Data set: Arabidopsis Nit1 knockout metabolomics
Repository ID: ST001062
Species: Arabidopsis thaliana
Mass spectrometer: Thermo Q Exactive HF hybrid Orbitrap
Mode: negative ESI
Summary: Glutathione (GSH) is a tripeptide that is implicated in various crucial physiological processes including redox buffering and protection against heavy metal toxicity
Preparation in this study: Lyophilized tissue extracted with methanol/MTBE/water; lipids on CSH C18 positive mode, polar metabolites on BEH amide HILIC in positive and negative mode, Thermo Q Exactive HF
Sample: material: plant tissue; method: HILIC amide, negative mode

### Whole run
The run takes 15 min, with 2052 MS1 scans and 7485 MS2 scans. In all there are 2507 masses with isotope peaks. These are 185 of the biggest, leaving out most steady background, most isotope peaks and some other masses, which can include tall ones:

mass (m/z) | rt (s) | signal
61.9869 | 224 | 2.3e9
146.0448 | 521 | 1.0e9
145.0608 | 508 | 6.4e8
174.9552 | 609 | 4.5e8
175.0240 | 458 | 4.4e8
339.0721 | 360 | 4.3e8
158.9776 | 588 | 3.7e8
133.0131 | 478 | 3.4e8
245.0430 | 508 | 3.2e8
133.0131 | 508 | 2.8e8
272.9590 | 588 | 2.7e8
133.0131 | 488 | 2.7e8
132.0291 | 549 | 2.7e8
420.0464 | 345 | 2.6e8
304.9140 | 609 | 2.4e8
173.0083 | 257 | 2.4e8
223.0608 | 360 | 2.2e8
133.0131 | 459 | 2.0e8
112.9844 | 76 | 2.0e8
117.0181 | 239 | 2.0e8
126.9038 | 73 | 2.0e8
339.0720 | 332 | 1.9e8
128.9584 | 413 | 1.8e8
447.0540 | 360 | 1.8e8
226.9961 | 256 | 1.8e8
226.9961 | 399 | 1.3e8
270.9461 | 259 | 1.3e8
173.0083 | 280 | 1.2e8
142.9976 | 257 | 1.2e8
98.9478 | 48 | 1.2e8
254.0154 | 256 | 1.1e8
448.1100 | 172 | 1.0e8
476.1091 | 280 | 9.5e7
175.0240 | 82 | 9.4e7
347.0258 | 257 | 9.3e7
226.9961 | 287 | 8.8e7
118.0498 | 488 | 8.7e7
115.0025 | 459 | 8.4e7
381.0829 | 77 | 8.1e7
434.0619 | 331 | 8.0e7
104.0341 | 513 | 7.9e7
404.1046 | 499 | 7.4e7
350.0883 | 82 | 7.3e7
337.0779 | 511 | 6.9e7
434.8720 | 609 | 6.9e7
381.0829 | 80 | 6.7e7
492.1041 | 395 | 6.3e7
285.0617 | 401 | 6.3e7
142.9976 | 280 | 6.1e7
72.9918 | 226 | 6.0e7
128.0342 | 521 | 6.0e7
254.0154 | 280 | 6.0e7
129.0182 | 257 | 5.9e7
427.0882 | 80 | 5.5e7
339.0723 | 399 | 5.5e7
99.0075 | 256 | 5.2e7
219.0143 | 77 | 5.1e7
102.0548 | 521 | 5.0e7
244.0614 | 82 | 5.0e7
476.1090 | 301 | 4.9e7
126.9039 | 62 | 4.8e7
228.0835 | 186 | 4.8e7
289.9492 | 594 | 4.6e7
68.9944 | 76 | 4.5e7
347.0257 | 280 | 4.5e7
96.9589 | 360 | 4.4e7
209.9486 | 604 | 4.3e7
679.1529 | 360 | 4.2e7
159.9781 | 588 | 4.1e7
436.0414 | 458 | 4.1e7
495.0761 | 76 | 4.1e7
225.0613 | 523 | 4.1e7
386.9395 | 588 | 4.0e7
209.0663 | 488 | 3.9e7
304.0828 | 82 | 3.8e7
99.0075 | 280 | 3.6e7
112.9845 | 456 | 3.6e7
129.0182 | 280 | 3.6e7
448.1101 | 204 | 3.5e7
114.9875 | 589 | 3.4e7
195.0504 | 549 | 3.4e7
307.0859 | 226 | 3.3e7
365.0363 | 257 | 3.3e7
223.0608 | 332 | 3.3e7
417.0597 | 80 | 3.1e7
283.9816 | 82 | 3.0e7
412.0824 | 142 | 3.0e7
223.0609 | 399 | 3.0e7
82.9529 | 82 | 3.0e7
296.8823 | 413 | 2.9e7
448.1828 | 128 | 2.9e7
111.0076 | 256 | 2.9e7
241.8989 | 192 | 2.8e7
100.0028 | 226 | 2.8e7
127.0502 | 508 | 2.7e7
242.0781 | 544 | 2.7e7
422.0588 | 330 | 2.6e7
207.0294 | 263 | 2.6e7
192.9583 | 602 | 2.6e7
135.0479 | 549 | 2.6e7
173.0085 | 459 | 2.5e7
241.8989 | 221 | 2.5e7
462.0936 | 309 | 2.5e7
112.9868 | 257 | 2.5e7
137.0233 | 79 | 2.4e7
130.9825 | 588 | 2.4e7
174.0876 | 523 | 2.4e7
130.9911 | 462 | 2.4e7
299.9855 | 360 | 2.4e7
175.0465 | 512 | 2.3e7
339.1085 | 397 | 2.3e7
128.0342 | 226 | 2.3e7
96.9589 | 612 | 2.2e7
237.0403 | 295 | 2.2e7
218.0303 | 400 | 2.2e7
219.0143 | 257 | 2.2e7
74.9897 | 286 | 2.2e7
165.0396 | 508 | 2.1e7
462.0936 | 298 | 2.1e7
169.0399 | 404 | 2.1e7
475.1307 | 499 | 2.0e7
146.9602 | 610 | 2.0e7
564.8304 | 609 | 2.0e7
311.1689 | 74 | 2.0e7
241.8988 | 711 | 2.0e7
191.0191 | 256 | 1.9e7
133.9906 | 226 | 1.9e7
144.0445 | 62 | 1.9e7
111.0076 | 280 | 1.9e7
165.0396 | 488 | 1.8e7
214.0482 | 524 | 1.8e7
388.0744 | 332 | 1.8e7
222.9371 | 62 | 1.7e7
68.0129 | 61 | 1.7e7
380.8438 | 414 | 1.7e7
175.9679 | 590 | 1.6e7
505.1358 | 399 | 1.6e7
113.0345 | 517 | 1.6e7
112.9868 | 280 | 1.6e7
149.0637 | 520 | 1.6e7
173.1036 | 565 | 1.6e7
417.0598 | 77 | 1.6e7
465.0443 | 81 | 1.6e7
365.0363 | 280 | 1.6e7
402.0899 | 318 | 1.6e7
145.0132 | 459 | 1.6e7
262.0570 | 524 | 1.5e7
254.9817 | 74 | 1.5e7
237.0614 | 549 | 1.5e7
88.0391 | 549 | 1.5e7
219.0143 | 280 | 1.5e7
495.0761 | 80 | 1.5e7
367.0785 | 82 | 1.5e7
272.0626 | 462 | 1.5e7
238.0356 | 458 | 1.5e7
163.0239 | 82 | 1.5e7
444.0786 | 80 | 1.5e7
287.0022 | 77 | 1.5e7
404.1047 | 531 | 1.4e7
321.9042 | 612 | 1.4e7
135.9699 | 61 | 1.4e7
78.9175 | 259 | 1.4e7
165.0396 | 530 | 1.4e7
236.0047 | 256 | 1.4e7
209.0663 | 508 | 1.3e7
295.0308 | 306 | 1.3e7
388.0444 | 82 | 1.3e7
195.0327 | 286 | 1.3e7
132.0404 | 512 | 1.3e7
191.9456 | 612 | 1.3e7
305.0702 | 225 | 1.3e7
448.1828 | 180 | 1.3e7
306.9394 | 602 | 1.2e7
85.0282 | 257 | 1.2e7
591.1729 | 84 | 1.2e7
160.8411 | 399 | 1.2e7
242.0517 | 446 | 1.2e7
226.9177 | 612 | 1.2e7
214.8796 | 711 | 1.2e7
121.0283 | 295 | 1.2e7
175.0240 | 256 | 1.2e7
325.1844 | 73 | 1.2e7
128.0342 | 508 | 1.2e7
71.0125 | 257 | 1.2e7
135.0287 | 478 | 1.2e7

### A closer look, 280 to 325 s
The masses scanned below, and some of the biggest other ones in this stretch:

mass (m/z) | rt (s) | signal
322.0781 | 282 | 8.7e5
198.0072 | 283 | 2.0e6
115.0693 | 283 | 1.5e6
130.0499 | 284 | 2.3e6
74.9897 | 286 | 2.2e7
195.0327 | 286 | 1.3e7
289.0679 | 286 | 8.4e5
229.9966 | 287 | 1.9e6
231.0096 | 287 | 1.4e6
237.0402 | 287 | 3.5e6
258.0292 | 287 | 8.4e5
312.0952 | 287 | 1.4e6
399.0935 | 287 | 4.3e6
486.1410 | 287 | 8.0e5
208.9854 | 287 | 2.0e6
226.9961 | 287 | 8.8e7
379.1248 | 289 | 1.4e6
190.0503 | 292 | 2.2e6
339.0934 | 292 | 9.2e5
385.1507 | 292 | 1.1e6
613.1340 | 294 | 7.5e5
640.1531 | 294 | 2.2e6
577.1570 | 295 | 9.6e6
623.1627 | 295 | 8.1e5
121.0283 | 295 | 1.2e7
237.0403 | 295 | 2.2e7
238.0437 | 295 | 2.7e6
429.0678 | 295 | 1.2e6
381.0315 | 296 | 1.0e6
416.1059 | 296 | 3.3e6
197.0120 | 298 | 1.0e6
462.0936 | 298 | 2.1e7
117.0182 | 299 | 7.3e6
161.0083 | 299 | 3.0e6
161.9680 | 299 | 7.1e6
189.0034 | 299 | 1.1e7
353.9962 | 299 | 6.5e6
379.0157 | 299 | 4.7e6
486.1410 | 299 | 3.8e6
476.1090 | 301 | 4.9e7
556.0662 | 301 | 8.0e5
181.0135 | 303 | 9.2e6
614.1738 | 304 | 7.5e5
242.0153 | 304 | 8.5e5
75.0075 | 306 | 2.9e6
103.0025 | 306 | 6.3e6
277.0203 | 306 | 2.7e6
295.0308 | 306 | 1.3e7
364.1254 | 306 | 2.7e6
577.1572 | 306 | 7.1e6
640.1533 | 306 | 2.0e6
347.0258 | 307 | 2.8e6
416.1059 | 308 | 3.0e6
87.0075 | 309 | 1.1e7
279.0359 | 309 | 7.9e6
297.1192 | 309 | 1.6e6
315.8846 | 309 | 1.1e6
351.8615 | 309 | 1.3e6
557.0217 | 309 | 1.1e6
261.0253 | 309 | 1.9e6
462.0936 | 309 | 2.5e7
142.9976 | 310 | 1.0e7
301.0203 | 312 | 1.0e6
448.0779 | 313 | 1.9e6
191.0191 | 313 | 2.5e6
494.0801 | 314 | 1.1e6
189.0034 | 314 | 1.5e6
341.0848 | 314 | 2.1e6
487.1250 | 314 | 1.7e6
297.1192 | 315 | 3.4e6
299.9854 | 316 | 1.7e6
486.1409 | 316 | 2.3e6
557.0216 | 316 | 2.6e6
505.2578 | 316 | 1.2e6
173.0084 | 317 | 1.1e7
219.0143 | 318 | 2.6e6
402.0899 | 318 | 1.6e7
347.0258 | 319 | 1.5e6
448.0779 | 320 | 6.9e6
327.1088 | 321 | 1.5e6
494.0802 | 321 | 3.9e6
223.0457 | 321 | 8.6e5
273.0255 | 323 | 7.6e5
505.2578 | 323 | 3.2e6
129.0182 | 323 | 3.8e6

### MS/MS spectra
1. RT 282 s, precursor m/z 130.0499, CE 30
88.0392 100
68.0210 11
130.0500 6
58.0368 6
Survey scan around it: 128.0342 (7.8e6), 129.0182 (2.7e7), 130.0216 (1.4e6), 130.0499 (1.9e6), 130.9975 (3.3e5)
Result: [M-H]- of C5H9NO3, probably N-acetylalanine, CC(=O)NC(C)C(=O)O. (p = 0.78). Class: Carboxylic acids and derivatives.
Candidates for C5H9NO3 [M-H]-, with the chance of each: N-acetylalanine, CC(=O)NC(C)C(=O)O, p=78%; something else, p=22%
Peak assignments: 88.0392 C3H6NO2-; 130.0500 C5H8NO3- (precursor)

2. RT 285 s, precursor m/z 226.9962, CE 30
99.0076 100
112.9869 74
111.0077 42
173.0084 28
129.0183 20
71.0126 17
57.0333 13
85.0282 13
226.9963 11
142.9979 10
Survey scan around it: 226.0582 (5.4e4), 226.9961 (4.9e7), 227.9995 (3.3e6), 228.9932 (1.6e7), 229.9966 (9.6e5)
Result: Ion C6H8ClO7-, likely [M-H]- of C6H9ClO7; structure open. (p = 0.81).
Candidates, with the chance of each: O=C1OC(C(O)CO)C2(O)OC12O as [M+Cl]-, p=8%; 5-[(1S)-1,2-dihydroxyethyl]-4-hydroperoxyoxolane-2,3-dione, O=C1OC(C(O)CO)C(OO)C1=O as [M+Cl]-, p=7%; 5-[(1S)-1,2-dihydroxyethyl]-3,3-dihydroxyoxolane-2,4-dione, O=C1OC(C(O)CO)C(=O)C1(O)O as [M+Cl]-, p=6%; O=C(O)C(O)C(O)C(Cl)C(O)C(=O)O as [M-H]- (in silico), p=4%; something else, p=75%
Peak assignments: 57.0333 C3H5O-; 71.0126 C3H3O2-; 85.0282 C4H5O2-; 99.0076 C4H3O3-; 111.0077 C5H3O3-; 112.9869 C4HO4-; 129.0183 C5H5O4-; 142.9979 C5H3O5-; 173.0084 C6H5O6-; 226.9963 C6H8ClO7- (precursor)

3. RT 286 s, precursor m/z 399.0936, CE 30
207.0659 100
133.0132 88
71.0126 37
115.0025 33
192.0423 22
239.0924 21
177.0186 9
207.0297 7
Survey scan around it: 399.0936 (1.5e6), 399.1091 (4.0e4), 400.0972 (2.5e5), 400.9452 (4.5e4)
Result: Ion formula probably C17H19O11-. (p = 0.59).
Peak assignments: 71.0126 C3H3O2-; 115.0025 C4H3O4-; 133.0132 C4H5O5-; 177.0186 C9H5O4-; 192.0423 C10H8O4-•

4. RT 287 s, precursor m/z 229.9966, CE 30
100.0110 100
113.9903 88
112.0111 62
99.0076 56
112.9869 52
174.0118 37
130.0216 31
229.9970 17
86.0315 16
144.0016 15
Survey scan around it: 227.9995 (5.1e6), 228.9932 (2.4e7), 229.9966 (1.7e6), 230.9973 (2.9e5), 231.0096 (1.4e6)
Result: Small ions: 99.0076 C4H3O3-. No formula scored well. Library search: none.

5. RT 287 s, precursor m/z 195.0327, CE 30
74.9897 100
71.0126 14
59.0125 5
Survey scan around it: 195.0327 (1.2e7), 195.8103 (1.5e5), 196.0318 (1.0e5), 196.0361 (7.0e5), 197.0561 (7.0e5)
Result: [M-H]- of C6H12O5S; a weak lead is 1-Thio-glucose, OCC1OC(S)C(O)C(O)C1O or something close to it. (p = 0.50). Class: Organooxygen compounds.
Candidates for C6H12O5S [M-H]-, with the chance of each: 1-Thio-glucose, OCC1OC(S)C(O)C(O)C1O, p=41%; 2-[(1R)-1,2-dihydroxyethyl]-5-sulfanyloxolane-3,4-diol, OCC(O)C1OC(S)C(O)C1O, p=21%; 6-(hydroxymethyl)-3-sulfanyloxane-2,4,5-triol, OCC1OC(O)C(S)C(O)C1O, p=6%; 2,5-bis(hydroxymethyl)-2-sulfanyloxolane-3,4-diol, OCC1OC(S)(CO)C(O)C1O, p=5%; 2,3,4,5,6-pentahydroxyhexanethial, OCC(O)C(O)C(O)C(O)C=S, p=4%; something else, p=23%
Peak assignments: 59.0125 C2H3O2-; 71.0126 C3H3O2-; 74.9897 C2H3OS-

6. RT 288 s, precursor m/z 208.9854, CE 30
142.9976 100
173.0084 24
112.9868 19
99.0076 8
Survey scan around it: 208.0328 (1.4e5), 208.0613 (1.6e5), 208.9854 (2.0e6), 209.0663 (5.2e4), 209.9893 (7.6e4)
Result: Tentatively Dehydroascorbic acid, O=C1OC(C(O)CO)C(=O)C1=O (C6H6O6, [M+Cl]-). (p = 0.53).
Candidates for C6H6O6 [M+Cl]-, with the chance of each: Dehydroascorbic acid, O=C1OC(C(O)CO)C(=O)C1=O, p=53%; something else, p=47%
Peak assignments: 99.0076 C4H3O3-; 112.9868 C4HO4-; 142.9976 C5H3O5-; 173.0084 C6H5O6-

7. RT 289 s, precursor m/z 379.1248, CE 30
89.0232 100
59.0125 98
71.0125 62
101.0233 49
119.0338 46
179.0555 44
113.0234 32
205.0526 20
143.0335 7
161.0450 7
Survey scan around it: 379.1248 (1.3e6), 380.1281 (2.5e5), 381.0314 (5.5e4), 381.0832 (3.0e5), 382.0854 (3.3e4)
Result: Ion C15H23O11-, likely [M+HCOO]- of C14H22O9; structure open. (p = 0.73).
Peak assignments: 59.0125 C2H3O2-; 71.0125 C3H3O2-; 89.0232 C3H5O3-; 101.0233 C4H5O3-; 113.0234 C5H5O3-; 119.0338 C4H7O4-; 143.0335 C6H7O4-; 161.0450 C6H9O5-; 179.0555 C6H11O6-

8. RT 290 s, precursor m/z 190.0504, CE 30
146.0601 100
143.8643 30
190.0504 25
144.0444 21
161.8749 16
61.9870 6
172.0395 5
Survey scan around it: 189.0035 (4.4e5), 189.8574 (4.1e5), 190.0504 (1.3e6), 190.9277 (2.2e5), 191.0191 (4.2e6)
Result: The ion is C10H8NO3-. (p = 1.00). Class: Indoles and derivatives.
Peak assignments: 144.0444 C9H6NO-; 146.0601 C9H8NO-; 172.0395 C10H6NO2-; 190.0504 C10H8NO3- (precursor)

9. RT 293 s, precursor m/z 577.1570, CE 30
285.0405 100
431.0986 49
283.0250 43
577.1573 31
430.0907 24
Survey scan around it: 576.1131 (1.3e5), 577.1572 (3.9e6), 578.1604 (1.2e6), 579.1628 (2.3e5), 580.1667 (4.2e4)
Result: [M-H]- of C27H30O14; probably Kaempferitrin, CC1OC(Oc2cc(O)c3c(=O)c(OC4OC(C)C(O)C(O)C4O)c(-c4ccc(O)cc4)oc3c2)C(O)C(O)C1O or a near isomer.

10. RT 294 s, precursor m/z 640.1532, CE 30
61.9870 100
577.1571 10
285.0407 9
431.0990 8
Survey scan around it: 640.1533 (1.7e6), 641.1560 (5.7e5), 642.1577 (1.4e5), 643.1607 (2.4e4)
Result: Elutes with scan 9, and together they fit one molecule, C27H30O14, as [M-H]- there and [M+NO3]- here. Going by this scan only: Formula candidates: C24H34NO17S-, score 0.41; C38H27NO7P-, score 0.30; C28H34NO12S2-, score 0.13. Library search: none.

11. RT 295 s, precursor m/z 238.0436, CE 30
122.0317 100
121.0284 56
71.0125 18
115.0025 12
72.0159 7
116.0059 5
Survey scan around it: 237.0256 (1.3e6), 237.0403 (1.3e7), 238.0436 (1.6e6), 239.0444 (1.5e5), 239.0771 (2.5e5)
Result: The ion is C11H9O6-. The selected precursor is its M+1 isotope peak.

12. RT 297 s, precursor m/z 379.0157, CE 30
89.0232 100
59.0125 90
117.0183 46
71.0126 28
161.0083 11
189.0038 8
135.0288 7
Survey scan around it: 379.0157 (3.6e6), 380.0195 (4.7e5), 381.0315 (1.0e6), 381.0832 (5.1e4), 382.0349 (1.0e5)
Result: Formula C12H12O14 ([M-H]-), rings plus double bonds: 7. No structure assigned.
Peak assignments: 59.0125 C2H3O2-; 71.0126 C3H3O2-; 89.0232 C3H5O3-; 117.0183 C4H5O4-; 135.0288 C4H7O5-; 161.0083 C5H5O6-

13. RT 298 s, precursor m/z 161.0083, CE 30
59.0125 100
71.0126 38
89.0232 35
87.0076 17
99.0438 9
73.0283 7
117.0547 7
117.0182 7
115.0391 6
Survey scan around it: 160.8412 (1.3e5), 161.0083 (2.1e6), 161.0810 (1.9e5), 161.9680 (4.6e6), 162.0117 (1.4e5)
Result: Appears at about the same time as scan 12, which has this ion among its fragments, so it may be a piece broken off in the ion source. Without that clue: Ion formula probably C5H5O6-. (p = 0.84).
Peak assignments: 59.0125 C2H3O2-; 71.0126 C3H3O2-; 73.0283 C3H5O2-; 87.0076 C3H3O3-; 89.0232 C3H5O3-; 117.0182 C4H5O4-

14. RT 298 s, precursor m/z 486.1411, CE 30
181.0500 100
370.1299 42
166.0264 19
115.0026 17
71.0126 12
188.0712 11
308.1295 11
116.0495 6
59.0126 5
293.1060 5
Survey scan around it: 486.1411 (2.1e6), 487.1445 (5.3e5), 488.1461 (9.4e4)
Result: Small ions: 116.0495 C8H6N-, 115.0026 C4H3O4-, 71.0126 C3H3O2-, 59.0126 C2H3O2-. No formula scored well. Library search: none.

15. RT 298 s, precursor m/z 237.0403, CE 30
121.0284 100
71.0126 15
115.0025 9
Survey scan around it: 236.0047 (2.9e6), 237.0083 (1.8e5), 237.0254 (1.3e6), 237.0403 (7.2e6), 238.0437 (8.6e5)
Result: Tentatively 2-(benzoyloxy)butanedioic acid, O=C(O)CC(OC(=O)c1ccccc1)C(=O)O (C11H10O6, [M-H]-). (p = 0.70). Class: Benzene and substituted derivatives.
Candidates for C11H10O6 [M-H]-, with the chance of each: 2-(benzoyloxy)butanedioic acid, O=C(O)CC(OC(=O)c1ccccc1)C(=O)O, p=70%; something else, p=30%
Peak assignments: 71.0126 C3H3O2-; 115.0025 C4H3O4-; 121.0284 C7H5O2-

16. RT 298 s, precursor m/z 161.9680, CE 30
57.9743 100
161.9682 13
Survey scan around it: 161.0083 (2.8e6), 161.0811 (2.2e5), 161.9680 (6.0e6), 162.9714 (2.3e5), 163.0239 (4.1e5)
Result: Reads as inorganic or metal-containing ion. (p = 0.80)

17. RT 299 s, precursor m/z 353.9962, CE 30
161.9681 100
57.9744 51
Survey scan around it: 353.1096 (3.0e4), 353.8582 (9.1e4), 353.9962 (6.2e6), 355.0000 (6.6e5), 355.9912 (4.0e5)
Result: Reads as inorganic or metal-containing ion. This scan alone may not settle the call. (p = 0.78)

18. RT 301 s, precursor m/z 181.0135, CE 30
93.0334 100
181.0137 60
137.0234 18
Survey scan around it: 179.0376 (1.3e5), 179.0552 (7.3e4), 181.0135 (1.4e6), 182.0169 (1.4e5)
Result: Ion C8H5O5-, likely [M-H]- of C8H6O5; structure open. (p = 0.86).
Candidates for C8H6O5 [M-H]-, with the chance of each: 2-hydroxyisophthalic acid, O=C(O)c1cccc(C(=O)O)c1O, p=22%; 4-Hydroxyisophthalic acid, O=C(O)c1ccc(O)c(C(=O)O)c1, p=8%; 5-Hydroxyisophthalic acid, O=C(O)c1cc(O)cc(C(=O)O)c1, p=7%; 3-Hydroxyphthalic acid, O=C(O)c1cccc(O)c1C(=O)O, p=6%; 2-Hydroxyterephthalic acid, O=C(O)c1ccc(C(=O)O)c(O)c1, p=5%; something else, p=52%
Peak assignments: 93.0334 C6H5O-; 137.0234 C7H5O3-; 181.0137 C8H5O5- (precursor)

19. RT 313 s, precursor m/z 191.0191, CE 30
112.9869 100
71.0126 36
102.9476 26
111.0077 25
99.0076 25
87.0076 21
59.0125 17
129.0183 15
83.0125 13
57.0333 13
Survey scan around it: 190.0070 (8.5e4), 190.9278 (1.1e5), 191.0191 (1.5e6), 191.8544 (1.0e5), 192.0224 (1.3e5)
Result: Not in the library, but it fragments like Dehydroascorbic acid (O=C1OC(C(O)CO)C(=O)C1=O) offset by +18.0106 = +H2O. Ion formula C6H7O7-. Treat the relationship as a lead only.
Peak assignments: 57.0333 C3H5O-; 59.0125 C2H3O2-; 71.0126 C3H3O2-; 83.0125 C4H3O2-; 87.0076 C3H3O3-; 99.0076 C4H3O3-; 111.0077 C5H3O3-; 112.9869 C4HO4-; 129.0183 C5H5O4-

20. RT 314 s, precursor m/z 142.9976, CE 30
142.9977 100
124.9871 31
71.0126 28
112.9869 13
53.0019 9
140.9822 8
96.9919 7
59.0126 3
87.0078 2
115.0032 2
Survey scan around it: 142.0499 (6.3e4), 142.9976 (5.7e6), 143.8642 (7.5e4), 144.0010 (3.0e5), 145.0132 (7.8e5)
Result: The ion is C5H3O5-. (p = 1.00).
Peak assignments: 53.0019 C3HO-; 59.0126 C2H3O2-; 71.0126 C3H3O2-; 87.0078 C3H3O3-; 96.9919 C4HO3-; 112.9869 C4HO4-; 115.0032 C4H3O4-; 142.9977 C5H3O5- (precursor)

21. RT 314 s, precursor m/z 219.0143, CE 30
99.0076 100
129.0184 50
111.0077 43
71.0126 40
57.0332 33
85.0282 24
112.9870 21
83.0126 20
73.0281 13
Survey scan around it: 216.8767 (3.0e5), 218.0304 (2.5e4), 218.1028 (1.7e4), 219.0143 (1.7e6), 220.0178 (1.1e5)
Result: The ion is C7H7O8-. (p = 0.99).
Peak assignments: 57.0332 C3H5O-; 71.0126 C3H3O2-; 73.0281 C3H5O2-; 83.0126 C4H3O2-; 85.0282 C4H5O2-; 99.0076 C4H3O3-; 111.0077 C5H3O3-; 112.9870 C4HO4-; 129.0184 C5H5O4-

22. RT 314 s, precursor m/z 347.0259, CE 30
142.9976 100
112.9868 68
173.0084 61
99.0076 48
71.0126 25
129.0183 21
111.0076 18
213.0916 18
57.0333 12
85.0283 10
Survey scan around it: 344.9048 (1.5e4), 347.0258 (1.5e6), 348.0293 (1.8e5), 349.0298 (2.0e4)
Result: The ion is C12H11O12-. (p = 0.99).
Peak assignments: 57.0333 C3H5O-; 71.0126 C3H3O2-; 85.0283 C4H5O2-; 99.0076 C4H3O3-; 111.0076 C5H3O3-; 112.9868 C4HO4-; 129.0183 C5H5O4-; 142.9976 C5H3O5-; 173.0084 C6H5O6-

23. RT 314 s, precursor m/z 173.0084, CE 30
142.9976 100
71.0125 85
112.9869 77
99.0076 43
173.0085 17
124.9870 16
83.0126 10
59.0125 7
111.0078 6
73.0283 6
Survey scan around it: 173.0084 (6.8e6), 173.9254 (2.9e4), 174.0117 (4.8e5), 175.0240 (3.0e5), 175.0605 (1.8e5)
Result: [M-H]- of Dehydroascorbic acid (C6H6O6); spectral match. O=C1OC(C(O)CO)C(=O)C1=O. Compound class: Lactones.
Peak assignments: 59.0125 C2H3O2- acetate or sugar cross-ring ion; 71.0125 C3H3O2-; 73.0283 C3H5O2-; 83.0126 C4H3O2-; 99.0076 C4H3O3-; 111.0078 C5H3O3-; 112.9869 C4HO4- (*C1OC(=O)C(=O)C1=O); 142.9976 C5H3O5-; 173.0085 C6H5O6- (precursor)

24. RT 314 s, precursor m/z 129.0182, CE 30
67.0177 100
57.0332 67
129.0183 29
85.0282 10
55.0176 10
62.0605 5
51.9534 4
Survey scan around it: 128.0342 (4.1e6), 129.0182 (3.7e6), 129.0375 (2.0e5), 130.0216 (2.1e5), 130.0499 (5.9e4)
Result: The ion is C5H5O4-. (p = 1.00).
Peak assignments: 55.0176 C3H3O-; 57.0332 C3H5O-; 67.0177 C4H3O-; 85.0282 C4H5O2-; 129.0183 C5H5O4- (precursor)

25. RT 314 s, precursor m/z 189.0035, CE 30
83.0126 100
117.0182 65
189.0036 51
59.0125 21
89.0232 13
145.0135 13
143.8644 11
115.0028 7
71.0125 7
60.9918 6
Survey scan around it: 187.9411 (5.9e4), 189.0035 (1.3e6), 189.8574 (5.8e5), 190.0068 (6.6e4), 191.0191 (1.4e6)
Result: The ion is C6H5O7-. Another ion of the same compound would help confirm this. (p = 0.95).
Peak assignments: 59.0125 C2H3O2-; 60.9918 CHO3-; 71.0125 C3H3O2-; 83.0126 C4H3O2-; 89.0232 C3H5O3-; 115.0028 C4H3O4-; 117.0182 C4H5O4-; 145.0135 C5H5O5-; 189.0036 C6H5O7- (precursor)

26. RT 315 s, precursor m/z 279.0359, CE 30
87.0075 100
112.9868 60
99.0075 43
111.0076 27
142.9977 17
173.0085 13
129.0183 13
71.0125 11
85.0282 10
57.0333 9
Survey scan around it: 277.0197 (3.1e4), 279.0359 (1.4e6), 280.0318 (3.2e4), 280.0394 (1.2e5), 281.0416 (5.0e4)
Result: The ion is C9H11O10-. Another ion of the same compound would help confirm this. (p = 0.96).
Peak assignments: 57.0333 C3H5O-; 71.0125 C3H3O2-; 85.0282 C4H5O2-; 87.0075 C3H3O3-; 99.0075 C4H3O3-; 111.0076 C5H3O3-; 112.9868 C4HO4-; 129.0183 C5H5O4-; 142.9977 C5H3O5-; 173.0085 C6H5O6-

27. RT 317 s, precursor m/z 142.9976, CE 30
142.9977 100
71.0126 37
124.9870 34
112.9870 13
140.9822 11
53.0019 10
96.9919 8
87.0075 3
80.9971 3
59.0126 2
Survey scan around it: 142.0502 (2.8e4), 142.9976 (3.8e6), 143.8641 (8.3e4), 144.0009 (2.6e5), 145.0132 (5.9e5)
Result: The ion is C5H3O5-. (p = 1.00).
Peak assignments: 53.0019 C3HO-; 59.0126 C2H3O2-; 71.0126 C3H3O2-; 80.9971 C4HO2-; 87.0075 C3H3O3-; 96.9919 C4HO3-; 112.9870 C4HO4-; 142.9977 C5H3O5- (precursor)

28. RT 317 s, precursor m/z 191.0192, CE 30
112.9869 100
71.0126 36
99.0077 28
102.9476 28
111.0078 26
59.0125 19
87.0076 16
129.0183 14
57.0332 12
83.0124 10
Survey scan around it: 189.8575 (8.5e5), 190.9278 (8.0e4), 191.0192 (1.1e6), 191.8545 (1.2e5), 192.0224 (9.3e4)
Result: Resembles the [M-H]- spectrum of Dehydroascorbic acid (O=C1OC(C(O)CO)C(=O)C1=O, m/z 173.0092); the precursor differs by +H2O. That gives C6H7O7-. The link is tentative.
Peak assignments: 57.0332 C3H5O-; 59.0125 C2H3O2-; 71.0126 C3H3O2-; 83.0124 C4H3O2-; 87.0076 C3H3O3-; 99.0077 C4H3O3-; 111.0078 C5H3O3-; 112.9869 C4HO4-; 129.0183 C5H5O4-

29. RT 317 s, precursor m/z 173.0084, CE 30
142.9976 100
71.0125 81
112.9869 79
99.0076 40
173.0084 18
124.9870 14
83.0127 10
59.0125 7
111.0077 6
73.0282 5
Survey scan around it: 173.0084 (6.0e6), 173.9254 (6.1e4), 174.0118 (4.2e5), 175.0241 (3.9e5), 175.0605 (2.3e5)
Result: [M-H]-, C6H6O6, O=C1OC(C(O)CO)C(=O)C1=O, Dehydroascorbic acid [level 2]. Class: Organoheterocyclic compounds > Lactones.
Peak assignments: 59.0125 C2H3O2- acetate or sugar cross-ring ion; 71.0125 C3H3O2-; 73.0282 C3H5O2-; 83.0127 C4H3O2-; 99.0076 C4H3O3-; 111.0077 C5H3O3-; 112.9869 C4HO4- (*C1OC(=O)C(=O)C1=O); 142.9976 C5H3O5-; 173.0084 C6H5O6- (precursor)

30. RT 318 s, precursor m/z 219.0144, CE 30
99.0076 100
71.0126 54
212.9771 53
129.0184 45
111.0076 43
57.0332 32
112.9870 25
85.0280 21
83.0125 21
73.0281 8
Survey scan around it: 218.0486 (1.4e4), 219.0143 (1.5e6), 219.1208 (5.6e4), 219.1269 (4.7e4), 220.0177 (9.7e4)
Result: The ion is C7H7O8-. (p = 0.99).
Peak assignments: 57.0332 C3H5O-; 71.0126 C3H3O2-; 73.0281 C3H5O2-; 83.0125 C4H3O2-; 85.0280 C4H5O2-; 99.0076 C4H3O3-; 111.0076 C5H3O3-; 112.9870 C4HO4-; 129.0184 C5H5O4-

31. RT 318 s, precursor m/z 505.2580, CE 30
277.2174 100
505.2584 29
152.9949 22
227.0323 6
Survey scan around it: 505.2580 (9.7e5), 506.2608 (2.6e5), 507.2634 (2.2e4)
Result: lysophosphatidylglycerol; LPG 18:3; C24H43O9P; [M-H]-.
Peak assignments: 152.9949 C3H6O5P-; 227.0323 C13H7O4-; 505.2584 C24H42O9P- (precursor)

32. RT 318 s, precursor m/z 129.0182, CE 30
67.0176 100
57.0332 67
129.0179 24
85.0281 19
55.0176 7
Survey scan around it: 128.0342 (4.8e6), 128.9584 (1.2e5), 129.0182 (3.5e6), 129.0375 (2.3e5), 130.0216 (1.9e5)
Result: The ion is C5H5O4-. (p = 1.00).
Peak assignments: 55.0176 C3H3O-; 57.0332 C3H5O-; 67.0176 C4H3O-; 85.0281 C4H5O2-; 129.0179 C5H5O4- (precursor)

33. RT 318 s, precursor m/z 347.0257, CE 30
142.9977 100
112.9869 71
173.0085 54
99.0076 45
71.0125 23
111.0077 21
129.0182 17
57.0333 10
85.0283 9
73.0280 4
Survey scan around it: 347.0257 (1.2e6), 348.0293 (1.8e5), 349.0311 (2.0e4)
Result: The ion is C12H11O12-. (p = 0.99).
Peak assignments: 57.0333 C3H5O-; 71.0125 C3H3O2-; 73.0280 C3H5O2-; 85.0283 C4H5O2-; 99.0076 C4H3O3-; 111.0077 C5H3O3-; 112.9869 C4HO4-; 129.0182 C5H5O4-; 142.9977 C5H3O5-; 173.0085 C6H5O6-

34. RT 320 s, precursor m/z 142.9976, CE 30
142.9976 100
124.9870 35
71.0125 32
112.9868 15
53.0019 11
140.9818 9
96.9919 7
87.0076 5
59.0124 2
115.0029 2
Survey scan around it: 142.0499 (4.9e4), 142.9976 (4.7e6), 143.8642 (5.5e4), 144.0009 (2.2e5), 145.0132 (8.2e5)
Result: The ion is C5H3O5-. (p = 1.00).
Peak assignments: 53.0019 C3HO-; 59.0124 C2H3O2-; 71.0125 C3H3O2-; 87.0076 C3H3O3-; 96.9919 C4HO3-; 112.9868 C4HO4-; 115.0029 C4H3O4-; 142.9976 C5H3O5- (precursor)

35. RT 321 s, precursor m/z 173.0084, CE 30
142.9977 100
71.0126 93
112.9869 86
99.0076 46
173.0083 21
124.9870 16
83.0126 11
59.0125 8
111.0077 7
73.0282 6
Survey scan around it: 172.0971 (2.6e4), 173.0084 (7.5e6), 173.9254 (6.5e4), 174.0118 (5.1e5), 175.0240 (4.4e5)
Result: Putatively Dehydroascorbic acid (C6H6O6, [M-H]-): C1(=O)C(=O)OC(C(O)CO)C1=O. (Organoheterocyclic compounds / Lactones).
Peak assignments: 59.0125 C2H3O2- acetate or sugar cross-ring ion; 71.0126 C3H3O2-; 73.0282 C3H5O2-; 83.0126 C4H3O2-; 99.0076 C4H3O3-; 111.0077 C5H3O3-; 112.9869 C4HO4- (*C1OC(=O)C(=O)C1=O); 142.9977 C5H3O5-; 173.0083 C6H5O6- (precursor)

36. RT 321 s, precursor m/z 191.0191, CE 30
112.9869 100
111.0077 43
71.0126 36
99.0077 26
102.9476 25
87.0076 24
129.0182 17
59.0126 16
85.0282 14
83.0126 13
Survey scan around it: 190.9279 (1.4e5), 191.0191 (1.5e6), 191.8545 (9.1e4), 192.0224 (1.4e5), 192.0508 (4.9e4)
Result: The ion is C6H7O7-. (p = 1.00).
Peak assignments: 59.0126 C2H3O2-; 71.0126 C3H3O2-; 83.0126 C4H3O2-; 85.0282 C4H5O2-; 87.0076 C3H3O3-; 99.0077 C4H3O3-; 111.0077 C5H3O3-; 112.9869 C4HO4-; 129.0182 C5H5O4-

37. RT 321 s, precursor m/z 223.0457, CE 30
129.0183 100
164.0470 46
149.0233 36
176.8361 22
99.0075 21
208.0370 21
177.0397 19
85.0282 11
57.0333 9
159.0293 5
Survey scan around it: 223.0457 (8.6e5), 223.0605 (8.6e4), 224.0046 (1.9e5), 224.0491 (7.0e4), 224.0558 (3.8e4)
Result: The ion is C7H11O8-. (p = 1.00).
Peak assignments: 57.0333 C3H5O-; 85.0282 C4H5O2-; 99.0075 C4H3O3-; 129.0183 C5H5O4-; 159.0293 C6H7O5-; 177.0397 C6H9O6-

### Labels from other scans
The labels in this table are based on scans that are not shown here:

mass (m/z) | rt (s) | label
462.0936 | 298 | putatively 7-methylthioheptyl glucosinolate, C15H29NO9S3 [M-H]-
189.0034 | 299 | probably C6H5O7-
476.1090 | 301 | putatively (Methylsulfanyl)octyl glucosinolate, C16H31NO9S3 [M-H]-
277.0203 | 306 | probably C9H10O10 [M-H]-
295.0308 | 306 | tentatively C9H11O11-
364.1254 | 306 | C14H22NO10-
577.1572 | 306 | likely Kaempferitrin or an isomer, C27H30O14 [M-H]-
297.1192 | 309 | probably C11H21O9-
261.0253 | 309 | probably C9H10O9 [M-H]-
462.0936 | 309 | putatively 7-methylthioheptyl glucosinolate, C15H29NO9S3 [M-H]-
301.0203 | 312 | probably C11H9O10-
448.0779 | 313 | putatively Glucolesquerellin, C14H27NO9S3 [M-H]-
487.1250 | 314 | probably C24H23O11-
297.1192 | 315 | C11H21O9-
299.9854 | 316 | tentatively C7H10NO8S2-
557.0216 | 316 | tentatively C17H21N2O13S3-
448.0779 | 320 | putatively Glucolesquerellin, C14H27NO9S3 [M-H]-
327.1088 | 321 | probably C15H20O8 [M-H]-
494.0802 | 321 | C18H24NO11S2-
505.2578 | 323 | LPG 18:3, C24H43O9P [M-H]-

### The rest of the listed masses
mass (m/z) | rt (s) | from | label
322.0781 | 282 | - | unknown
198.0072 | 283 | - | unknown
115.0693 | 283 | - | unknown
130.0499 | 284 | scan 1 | likely N-acetylalanine, C5H9NO3 [M-H]-
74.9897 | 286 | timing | probably an in-source fragment of the molecule that gives 195.0327 (tentatively 1-Thio-glucose or an isomer)
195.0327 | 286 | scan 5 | tentatively 1-Thio-glucose or an isomer, C6H12O5S [M-H]-
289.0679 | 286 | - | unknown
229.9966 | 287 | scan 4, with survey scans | probably an isotope peak of 226.9961
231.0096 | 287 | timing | probably [M+Cl]- of the molecule that gives 195.0327 (tentatively 1-Thio-glucose or an isomer)
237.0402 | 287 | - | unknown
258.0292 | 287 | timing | probably [M+NO3]- of the molecule that gives 195.0327 (tentatively 1-Thio-glucose or an isomer)
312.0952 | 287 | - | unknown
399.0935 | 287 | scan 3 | tentatively C17H19O11-
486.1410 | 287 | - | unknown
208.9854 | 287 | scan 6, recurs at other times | tentatively Dehydroascorbic acid, C6H6O6 [M+Cl]- (perhaps background, or a peak's tail)
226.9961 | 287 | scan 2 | probably C6H9ClO7 [M-H]-
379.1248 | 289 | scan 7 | probably C14H22O9 [M+HCOO]-
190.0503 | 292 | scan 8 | C10H8NO3-
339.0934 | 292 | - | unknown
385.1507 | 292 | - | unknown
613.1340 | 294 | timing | probably [M+Cl]- of the molecule that gives 577.1570 (likely Kaempferitrin or an isomer)
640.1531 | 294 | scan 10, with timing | probably [M+NO3]- of the molecule that gives 577.1570 (likely Kaempferitrin or an isomer)
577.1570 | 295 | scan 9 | likely Kaempferitrin or an isomer, C27H30O14 [M-H]-
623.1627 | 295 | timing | probably [M+HCOO]- of the molecule that gives 577.1570 (likely Kaempferitrin or an isomer)
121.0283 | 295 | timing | probably an in-source fragment of the molecule that gives 237.0403 (tentatively 2-(benzoyloxy)butanedioic acid)
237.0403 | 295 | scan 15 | tentatively 2-(benzoyloxy)butanedioic acid, C11H10O6 [M-H]-
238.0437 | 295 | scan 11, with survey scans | probably an isotope peak of 237.0403
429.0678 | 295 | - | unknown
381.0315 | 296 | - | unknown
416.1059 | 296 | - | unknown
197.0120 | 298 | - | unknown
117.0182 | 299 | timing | probably an in-source fragment of the molecule that gives 379.0157 (C12H12O14)
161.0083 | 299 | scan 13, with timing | C5H5O6-, probably an in-source fragment of the molecule that gives 379.0157 (C12H12O14)
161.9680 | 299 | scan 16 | probably an inorganic or metal-containing ion
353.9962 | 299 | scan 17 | probably an inorganic or metal-containing ion
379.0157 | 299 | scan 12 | probably C12H12O14 [M-H]-
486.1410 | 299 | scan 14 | unknown
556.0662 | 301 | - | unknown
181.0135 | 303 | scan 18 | probably C8H6O5 [M-H]-
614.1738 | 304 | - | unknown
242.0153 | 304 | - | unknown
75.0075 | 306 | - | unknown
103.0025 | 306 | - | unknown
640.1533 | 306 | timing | probably [M+NO3]- of the molecule that gives 577.1572 (likely Kaempferitrin or an isomer)
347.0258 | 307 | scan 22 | C12H11O12-
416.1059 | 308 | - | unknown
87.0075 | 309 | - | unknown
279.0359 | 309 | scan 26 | probably C9H11O10-
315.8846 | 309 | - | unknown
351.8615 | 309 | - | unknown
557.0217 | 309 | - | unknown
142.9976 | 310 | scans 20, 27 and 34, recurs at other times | C5H3O5- (perhaps background, or a peak's tail)
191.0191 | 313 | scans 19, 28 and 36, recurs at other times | C6H7O7- (perhaps background, or a peak's tail)
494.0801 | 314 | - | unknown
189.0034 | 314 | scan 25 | probably C6H5O7-
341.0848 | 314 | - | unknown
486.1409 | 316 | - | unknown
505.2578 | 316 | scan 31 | LPG 18:3, C24H43O9P [M-H]-
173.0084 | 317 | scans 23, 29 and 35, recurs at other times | putatively Dehydroascorbic acid, C6H6O6 [M-H]- (perhaps background, or a peak's tail)
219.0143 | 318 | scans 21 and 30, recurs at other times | C7H7O8- (perhaps background, or a peak's tail)
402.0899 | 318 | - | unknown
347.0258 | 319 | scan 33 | C12H11O12-
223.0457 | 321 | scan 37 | C7H11O8-
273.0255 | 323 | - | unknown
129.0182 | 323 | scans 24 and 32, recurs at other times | C5H5O4- (perhaps background, or a peak's tail)

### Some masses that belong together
- At 286 s, 4 masses probably come from one molecule, tentatively 1-Thio-glucose or an isomer (C6H12O5S): 195.0327 [M-H]-, 231.0096 [M+Cl]-, 258.0292 [M+NO3]- and 74.9897 fragment.
- At 295 s, 4 masses probably come from one molecule, likely Kaempferitrin or an isomer (C27H30O14): 577.1570 [M-H]-, 623.1627 [M+HCOO]-, 613.1340 [M+Cl]- and 640.1531 [M+NO3]-.
- At 295 s, 2 masses probably come from one molecule, tentatively 2-(benzoyloxy)butanedioic acid (C11H10O6): 237.0403 [M-H]- and 121.0283 fragment.
- At 299 s, 3 masses probably come from one molecule, C12H12O14: 379.0157 [M-H]-, 117.0182 fragment and 161.0083 fragment.
- At 306 s, 2 masses probably come from one molecule, likely Kaempferitrin or an isomer (C27H30O14): 577.1572 [M-H]- and 640.1533 [M+NO3]-.